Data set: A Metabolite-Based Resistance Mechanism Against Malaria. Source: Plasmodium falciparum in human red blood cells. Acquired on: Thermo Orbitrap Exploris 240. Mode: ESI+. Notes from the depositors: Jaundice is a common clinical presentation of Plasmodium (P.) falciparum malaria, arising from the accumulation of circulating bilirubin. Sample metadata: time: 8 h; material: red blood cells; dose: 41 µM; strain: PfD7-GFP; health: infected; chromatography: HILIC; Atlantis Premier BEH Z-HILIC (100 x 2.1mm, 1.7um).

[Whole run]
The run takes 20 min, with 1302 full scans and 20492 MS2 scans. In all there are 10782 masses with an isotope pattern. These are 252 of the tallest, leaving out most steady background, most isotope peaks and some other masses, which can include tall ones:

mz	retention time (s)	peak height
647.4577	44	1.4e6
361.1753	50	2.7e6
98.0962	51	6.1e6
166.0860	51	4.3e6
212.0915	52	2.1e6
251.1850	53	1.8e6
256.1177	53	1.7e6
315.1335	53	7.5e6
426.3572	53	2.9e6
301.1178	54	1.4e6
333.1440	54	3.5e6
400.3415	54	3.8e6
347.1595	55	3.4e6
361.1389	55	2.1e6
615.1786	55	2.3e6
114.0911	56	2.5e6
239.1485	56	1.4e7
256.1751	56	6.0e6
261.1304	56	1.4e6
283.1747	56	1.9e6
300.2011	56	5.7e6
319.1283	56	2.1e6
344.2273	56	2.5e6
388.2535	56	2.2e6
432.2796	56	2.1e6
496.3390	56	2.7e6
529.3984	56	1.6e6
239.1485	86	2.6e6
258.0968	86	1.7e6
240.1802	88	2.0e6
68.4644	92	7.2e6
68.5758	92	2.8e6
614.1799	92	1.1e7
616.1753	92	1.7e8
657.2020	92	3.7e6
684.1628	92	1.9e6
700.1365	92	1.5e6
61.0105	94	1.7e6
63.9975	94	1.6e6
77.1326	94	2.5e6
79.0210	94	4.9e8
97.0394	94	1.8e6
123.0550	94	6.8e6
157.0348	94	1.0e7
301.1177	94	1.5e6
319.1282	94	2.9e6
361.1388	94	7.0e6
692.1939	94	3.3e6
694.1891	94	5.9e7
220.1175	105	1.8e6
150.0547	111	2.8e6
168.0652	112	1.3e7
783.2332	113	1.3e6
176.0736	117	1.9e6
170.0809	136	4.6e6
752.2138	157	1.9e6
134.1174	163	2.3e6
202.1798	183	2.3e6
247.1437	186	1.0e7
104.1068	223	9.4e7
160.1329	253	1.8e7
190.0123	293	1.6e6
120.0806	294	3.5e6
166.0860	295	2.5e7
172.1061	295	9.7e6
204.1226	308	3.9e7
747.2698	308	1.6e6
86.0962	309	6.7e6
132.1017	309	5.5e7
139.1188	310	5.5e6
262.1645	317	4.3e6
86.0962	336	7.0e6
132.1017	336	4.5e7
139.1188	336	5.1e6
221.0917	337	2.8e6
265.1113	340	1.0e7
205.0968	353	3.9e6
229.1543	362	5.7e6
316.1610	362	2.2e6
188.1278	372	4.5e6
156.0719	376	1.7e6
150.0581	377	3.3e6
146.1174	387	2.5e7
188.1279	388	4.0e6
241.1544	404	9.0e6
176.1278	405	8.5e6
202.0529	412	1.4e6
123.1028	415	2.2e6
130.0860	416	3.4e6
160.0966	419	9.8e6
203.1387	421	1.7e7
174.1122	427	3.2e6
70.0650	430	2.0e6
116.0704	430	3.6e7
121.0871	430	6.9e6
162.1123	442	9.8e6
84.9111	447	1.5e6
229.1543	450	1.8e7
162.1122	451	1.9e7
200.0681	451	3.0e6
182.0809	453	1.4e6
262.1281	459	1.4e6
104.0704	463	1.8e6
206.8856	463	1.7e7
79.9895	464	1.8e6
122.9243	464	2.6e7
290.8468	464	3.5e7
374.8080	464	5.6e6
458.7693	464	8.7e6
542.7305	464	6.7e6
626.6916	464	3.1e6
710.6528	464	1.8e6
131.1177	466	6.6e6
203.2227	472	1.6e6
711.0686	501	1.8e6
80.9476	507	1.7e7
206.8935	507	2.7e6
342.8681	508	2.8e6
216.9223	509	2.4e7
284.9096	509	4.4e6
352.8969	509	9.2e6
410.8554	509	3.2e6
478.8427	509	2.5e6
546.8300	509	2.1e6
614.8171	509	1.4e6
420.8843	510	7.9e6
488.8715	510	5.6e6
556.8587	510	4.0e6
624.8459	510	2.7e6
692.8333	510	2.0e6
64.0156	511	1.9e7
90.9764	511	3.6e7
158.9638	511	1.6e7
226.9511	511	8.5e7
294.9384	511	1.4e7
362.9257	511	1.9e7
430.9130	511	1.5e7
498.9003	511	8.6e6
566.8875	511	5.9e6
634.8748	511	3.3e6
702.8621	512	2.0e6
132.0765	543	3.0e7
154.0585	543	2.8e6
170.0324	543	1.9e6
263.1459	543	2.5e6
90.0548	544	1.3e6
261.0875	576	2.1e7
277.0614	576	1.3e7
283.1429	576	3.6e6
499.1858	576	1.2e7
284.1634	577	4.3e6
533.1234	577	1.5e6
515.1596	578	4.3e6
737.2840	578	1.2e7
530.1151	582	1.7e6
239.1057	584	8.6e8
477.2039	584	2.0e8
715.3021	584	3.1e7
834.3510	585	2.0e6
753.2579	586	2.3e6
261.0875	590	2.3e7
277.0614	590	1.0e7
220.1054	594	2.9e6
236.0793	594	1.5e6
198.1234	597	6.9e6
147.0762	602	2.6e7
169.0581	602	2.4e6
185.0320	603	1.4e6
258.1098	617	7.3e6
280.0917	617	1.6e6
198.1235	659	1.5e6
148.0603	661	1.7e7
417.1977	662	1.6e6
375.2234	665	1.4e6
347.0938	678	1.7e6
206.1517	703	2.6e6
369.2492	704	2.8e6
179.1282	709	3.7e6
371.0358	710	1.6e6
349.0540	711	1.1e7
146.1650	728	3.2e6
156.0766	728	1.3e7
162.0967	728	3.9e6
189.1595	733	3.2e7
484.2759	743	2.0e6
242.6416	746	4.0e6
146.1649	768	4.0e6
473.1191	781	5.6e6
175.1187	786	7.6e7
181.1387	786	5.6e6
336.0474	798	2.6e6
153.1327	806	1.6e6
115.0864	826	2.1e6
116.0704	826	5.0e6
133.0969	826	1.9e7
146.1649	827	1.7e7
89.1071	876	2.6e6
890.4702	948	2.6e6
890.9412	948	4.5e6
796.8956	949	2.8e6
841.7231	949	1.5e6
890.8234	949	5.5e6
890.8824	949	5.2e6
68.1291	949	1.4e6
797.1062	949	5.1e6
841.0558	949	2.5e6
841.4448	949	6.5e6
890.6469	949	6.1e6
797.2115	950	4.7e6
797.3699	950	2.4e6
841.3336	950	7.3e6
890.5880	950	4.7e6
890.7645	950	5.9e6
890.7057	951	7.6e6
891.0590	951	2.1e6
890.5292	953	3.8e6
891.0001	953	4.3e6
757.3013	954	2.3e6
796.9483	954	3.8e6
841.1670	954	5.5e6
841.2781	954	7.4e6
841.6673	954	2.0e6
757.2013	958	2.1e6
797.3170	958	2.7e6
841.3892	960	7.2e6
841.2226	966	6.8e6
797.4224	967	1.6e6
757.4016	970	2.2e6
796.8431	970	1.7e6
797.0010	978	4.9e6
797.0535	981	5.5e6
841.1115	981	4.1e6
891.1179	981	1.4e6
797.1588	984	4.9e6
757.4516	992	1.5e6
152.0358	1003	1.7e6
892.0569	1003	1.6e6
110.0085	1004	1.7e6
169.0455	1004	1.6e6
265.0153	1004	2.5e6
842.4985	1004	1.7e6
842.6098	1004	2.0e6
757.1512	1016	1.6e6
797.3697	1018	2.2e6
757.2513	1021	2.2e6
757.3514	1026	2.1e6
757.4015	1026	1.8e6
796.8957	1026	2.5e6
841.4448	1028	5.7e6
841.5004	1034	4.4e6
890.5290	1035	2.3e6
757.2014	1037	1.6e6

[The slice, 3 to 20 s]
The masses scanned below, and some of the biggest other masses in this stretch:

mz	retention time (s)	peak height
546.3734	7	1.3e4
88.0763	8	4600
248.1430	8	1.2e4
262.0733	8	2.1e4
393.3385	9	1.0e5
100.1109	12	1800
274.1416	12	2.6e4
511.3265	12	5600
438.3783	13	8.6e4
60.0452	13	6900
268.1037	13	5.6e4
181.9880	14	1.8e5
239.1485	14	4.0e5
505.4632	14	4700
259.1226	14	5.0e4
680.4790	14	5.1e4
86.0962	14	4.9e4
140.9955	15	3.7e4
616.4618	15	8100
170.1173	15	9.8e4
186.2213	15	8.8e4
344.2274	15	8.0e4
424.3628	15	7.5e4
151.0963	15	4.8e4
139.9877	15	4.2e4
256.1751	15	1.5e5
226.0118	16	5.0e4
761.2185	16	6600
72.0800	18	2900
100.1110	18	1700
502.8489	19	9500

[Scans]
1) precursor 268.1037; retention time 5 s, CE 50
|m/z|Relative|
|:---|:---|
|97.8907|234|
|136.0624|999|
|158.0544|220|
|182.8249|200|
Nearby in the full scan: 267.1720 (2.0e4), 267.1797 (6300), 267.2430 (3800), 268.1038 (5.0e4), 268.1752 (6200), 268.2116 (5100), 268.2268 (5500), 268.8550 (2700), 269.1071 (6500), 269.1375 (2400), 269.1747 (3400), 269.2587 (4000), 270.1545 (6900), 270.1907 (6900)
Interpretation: Ion formula probably C10H14N5O4+. (p = 0.52).
Chance of each structure for C10H13N5O4 [M+H]+:
0.15 2-(hydroxymethyl)-5-(2-imino-1H-purin-9-yl)oxolane-3,4-diol, N=c1nc2c(c[nH]1)ncn2C1OC(CO)C(O)C1O
0.85 other
Peaks:
136.0624 C5H6N5+

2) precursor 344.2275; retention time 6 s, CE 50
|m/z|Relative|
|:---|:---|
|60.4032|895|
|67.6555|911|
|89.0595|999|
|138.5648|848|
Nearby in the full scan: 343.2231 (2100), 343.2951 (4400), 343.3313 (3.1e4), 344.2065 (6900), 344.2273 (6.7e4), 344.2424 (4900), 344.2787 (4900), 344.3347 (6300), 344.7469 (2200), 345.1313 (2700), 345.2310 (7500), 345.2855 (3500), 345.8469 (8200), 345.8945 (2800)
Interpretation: Ion formula probably C14H34NO8+. This scan alone may not settle the call. Some main peaks are unassigned, so the spectrum may be mixed.

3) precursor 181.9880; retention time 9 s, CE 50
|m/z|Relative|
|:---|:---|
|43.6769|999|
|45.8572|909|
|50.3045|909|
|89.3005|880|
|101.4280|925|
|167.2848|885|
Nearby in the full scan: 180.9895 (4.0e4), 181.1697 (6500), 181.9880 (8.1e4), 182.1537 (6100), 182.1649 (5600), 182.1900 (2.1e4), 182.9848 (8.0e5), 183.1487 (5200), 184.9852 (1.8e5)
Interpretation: Likely inorganic or metal-containing ion. This scan alone may not settle the call. (p = 0.78)

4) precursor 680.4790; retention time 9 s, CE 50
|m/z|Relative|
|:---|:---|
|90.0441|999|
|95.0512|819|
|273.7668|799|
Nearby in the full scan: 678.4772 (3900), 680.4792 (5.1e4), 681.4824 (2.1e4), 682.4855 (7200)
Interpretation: Ion formula probably C42H67NO4P+. Another ion of the same compound would help confirm this.

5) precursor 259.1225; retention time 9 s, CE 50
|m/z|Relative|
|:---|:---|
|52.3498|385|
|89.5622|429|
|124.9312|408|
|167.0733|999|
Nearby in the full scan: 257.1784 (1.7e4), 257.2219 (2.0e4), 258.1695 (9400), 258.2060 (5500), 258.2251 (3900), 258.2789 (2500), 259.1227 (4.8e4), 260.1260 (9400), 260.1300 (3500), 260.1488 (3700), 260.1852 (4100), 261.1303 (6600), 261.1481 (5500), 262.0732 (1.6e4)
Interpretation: Ion formula probably C18H15N2+. Some main peaks are unassigned, so the spectrum may be mixed.

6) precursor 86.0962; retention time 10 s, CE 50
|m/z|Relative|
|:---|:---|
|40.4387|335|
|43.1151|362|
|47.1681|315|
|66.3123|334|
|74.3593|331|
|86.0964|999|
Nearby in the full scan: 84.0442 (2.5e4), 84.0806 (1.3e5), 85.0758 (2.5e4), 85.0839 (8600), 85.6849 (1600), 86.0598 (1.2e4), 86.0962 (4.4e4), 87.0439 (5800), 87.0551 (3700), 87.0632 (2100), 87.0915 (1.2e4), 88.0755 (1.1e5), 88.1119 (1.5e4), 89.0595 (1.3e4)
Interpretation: The ion is C5H12N+. This scan alone may not settle the call. Some main peaks are unassigned, so the spectrum may be mixed.

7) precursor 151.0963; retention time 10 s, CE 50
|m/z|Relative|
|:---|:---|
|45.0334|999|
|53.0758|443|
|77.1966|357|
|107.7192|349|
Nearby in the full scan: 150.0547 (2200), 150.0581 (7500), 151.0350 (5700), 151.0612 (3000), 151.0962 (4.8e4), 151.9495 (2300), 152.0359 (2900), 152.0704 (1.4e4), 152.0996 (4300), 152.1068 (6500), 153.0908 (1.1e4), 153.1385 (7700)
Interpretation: The ion is C6H15O4+. This scan alone may not settle the call. Some main peaks are unassigned, so the spectrum may be mixed.

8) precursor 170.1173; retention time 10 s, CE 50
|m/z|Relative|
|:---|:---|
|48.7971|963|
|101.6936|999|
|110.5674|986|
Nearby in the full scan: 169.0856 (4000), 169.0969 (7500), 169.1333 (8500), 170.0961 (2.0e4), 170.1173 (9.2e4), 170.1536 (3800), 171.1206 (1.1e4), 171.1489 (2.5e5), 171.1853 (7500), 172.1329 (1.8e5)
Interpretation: The ion is C9H16NO2+. This scan alone may not settle the call. Some main peaks are unassigned, so the spectrum may be mixed.

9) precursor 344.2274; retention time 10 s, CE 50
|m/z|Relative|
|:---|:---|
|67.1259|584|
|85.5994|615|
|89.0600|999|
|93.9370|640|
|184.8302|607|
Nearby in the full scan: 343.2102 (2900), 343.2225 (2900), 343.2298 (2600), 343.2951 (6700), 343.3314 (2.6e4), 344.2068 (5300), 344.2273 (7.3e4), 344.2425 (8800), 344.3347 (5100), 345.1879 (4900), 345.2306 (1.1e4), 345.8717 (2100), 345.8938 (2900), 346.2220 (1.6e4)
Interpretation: Tentatively heptaethylene glycol, OCCOCCOCCOCCOCCOCCOCCO (C14H30O8, [M+NH4]+). Some main peaks are unassigned, so the spectrum may be mixed.

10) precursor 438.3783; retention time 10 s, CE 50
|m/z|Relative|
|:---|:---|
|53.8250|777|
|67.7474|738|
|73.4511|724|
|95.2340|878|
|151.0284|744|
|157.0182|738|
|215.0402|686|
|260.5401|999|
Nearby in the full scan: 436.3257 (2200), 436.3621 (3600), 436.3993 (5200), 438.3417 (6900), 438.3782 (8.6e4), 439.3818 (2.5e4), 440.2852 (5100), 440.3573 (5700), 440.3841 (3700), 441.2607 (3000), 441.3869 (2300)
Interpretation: Ion formula probably C23H52NO6+. This scan alone may not settle the call. Some main peaks are unassigned, so the spectrum may be mixed.

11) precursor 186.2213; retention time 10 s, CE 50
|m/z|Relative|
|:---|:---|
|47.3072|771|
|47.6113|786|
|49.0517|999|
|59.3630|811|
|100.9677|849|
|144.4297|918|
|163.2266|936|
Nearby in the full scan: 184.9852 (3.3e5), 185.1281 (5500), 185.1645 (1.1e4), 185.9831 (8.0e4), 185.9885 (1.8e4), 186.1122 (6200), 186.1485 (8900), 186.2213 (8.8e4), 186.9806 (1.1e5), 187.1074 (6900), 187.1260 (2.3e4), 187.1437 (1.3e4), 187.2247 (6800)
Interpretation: The ion is C12H28N+. This scan alone may not settle the call. Some main peaks are unassigned, so the spectrum may be mixed. The spectrum may be mixed.

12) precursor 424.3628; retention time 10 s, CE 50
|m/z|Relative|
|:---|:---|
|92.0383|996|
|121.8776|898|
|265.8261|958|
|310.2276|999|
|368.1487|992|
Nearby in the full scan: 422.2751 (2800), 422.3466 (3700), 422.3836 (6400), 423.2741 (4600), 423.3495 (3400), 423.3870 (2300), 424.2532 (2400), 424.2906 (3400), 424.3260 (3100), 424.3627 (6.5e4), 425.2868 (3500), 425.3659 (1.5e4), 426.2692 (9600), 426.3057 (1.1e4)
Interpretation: Ion formula probably C22H50NO6+. This scan alone may not settle the call. Some main peaks are unassigned, so the spectrum may be mixed.

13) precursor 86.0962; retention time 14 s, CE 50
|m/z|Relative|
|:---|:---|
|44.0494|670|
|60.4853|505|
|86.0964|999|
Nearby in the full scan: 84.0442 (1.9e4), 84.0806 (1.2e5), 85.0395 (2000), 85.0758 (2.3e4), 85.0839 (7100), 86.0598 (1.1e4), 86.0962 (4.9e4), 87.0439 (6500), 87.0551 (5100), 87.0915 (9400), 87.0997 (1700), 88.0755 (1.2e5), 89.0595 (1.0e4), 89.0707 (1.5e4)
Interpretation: The ion is C5H12N+. This scan alone may not settle the call. (p = 0.96).
Peaks:
86.0964 precursor
44.0494 C2H6N+ (loss of C3H6)

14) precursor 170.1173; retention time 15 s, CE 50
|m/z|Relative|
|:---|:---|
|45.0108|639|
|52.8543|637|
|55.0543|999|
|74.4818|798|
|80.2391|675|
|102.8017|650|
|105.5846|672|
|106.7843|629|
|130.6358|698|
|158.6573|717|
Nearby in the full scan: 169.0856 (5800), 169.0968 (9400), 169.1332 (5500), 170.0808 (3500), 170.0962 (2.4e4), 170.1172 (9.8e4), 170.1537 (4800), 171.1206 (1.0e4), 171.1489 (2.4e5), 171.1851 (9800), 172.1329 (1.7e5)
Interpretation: The ion is C9H16NO2+. Some main peaks are unassigned, so the spectrum may be mixed.

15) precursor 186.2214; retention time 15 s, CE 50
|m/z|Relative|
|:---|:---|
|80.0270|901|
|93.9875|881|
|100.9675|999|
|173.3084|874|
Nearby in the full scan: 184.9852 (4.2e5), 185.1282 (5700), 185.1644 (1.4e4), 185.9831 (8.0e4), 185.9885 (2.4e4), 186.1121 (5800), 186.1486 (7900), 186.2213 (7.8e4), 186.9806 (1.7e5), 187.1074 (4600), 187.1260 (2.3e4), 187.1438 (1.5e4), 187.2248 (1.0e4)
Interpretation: The ion is C12H28N+. Some main peaks are unassigned, so the spectrum may be mixed. The spectrum may be mixed.

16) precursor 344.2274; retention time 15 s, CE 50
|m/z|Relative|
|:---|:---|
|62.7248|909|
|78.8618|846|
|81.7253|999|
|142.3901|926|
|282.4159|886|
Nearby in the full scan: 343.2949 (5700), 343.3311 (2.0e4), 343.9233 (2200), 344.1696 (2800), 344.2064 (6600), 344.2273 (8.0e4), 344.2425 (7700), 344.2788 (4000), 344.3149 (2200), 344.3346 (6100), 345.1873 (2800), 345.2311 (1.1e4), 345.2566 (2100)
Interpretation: Ion formula probably C14H34NO8+. This scan alone may not settle the call. Some main peaks are unassigned, so the spectrum may be mixed.

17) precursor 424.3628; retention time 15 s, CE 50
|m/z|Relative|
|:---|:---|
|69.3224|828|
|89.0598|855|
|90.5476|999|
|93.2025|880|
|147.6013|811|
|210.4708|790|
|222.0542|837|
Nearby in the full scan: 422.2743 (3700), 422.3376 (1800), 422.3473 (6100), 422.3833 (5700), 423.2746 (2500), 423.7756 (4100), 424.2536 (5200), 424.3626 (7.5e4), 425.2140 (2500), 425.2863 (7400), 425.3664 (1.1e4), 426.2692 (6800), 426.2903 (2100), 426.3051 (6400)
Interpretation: Ion formula probably C22H50NO6+. This scan alone may not settle the call. Some main peaks are unassigned, so the spectrum may be mixed.

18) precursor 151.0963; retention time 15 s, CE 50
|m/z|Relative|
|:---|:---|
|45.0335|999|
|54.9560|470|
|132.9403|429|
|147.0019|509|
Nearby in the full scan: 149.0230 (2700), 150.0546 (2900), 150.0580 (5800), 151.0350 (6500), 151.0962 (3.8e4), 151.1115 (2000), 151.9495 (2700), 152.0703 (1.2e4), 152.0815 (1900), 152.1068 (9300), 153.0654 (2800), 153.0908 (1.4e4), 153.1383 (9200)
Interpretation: C6H15O4+; most likely C6H14O4 as [M+H]+. No structure assigned. Some main peaks are unassigned, so the spectrum may be mixed.

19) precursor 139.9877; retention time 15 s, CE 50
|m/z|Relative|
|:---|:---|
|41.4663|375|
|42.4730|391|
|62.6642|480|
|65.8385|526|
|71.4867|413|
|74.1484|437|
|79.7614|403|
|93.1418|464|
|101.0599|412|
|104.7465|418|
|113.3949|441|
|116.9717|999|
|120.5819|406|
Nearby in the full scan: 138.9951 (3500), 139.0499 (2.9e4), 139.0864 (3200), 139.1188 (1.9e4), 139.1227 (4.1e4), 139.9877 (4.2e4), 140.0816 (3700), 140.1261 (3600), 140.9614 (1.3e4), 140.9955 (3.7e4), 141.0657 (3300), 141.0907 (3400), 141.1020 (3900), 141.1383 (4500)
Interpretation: Likely inorganic or metal-containing ion. This scan alone may not settle the call. (p = 0.78)

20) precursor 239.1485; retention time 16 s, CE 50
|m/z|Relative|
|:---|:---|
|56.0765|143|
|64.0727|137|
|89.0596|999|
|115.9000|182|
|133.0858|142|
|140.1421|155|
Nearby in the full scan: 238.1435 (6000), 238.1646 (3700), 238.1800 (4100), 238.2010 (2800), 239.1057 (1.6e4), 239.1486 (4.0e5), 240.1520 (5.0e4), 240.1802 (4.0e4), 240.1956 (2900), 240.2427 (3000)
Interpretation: Tentatively pentaethylene glycol, OCCOCCOCCOCCOCCO (C10H22O6, [M+H]+). (p = 0.61).
Chance of each structure for C10H22O6 [M+H]+:
0.61 pentaethylene glycol, OCCOCCOCCOCCOCCO
0.39 other
Peaks:
133.0858 C6H13O3+
89.0596 C4H9O2+

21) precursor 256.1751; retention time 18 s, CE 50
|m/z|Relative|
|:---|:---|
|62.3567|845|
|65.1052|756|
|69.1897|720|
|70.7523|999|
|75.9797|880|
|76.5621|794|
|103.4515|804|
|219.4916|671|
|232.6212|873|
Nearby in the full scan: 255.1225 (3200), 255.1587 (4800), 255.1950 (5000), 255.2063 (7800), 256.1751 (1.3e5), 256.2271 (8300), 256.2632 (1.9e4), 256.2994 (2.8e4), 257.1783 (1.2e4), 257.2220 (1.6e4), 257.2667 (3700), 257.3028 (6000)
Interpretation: Ion formula probably C10H26NO6+. Another ion of the same compound would help confirm this. Some main peaks are unassigned, so the spectrum may be mixed.

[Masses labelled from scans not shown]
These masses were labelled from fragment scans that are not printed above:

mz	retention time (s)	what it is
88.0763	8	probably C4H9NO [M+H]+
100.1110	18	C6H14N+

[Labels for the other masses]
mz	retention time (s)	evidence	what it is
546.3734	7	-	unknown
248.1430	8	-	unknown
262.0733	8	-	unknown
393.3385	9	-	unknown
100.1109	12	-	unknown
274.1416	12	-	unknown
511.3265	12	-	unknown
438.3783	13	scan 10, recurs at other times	tentatively C23H52NO6+ (the spectrum may be mixed) (perhaps background, or a peak's tail)
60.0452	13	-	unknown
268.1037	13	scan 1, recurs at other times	tentatively C10H14N5O4+ (perhaps background, or a peak's tail)
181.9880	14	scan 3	probably an inorganic or metal-containing ion
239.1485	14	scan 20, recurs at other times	tentatively pentaethylene glycol, C10H22O6 [M+H]+, usually a lab contaminant (perhaps background, or a peak's tail)
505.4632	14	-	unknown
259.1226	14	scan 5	tentatively C18H15N2+ (the spectrum may be mixed)
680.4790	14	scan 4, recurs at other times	tentatively C42H67NO4P+ (perhaps background, or a peak's tail)
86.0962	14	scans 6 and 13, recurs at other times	probably C5H12N+ (the spectrum may be mixed) (perhaps background, or a peak's tail)
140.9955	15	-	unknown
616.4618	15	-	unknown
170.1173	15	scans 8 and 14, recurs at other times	probably C9H16NO2+ (the spectrum may be mixed) (perhaps background, or a peak's tail)
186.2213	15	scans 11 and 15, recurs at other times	probably C12H28N+ (the spectrum may be mixed) (perhaps background, or a peak's tail)
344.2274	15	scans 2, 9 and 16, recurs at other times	tentatively heptaethylene glycol, C14H30O8 [M+NH4]+ (the spectrum may be mixed), usually a lab contaminant (perhaps background, or a peak's tail)
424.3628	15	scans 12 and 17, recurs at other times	tentatively C22H50NO6+ (the spectrum may be mixed) (perhaps background, or a peak's tail)
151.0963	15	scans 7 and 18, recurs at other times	probably C6H14O4 [M+H]+ (the spectrum may be mixed) (perhaps background, or a peak's tail)
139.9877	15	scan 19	probably an inorganic or metal-containing ion
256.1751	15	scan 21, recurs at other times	tentatively C10H26NO6+ (the spectrum may be mixed) (perhaps background, or a peak's tail)
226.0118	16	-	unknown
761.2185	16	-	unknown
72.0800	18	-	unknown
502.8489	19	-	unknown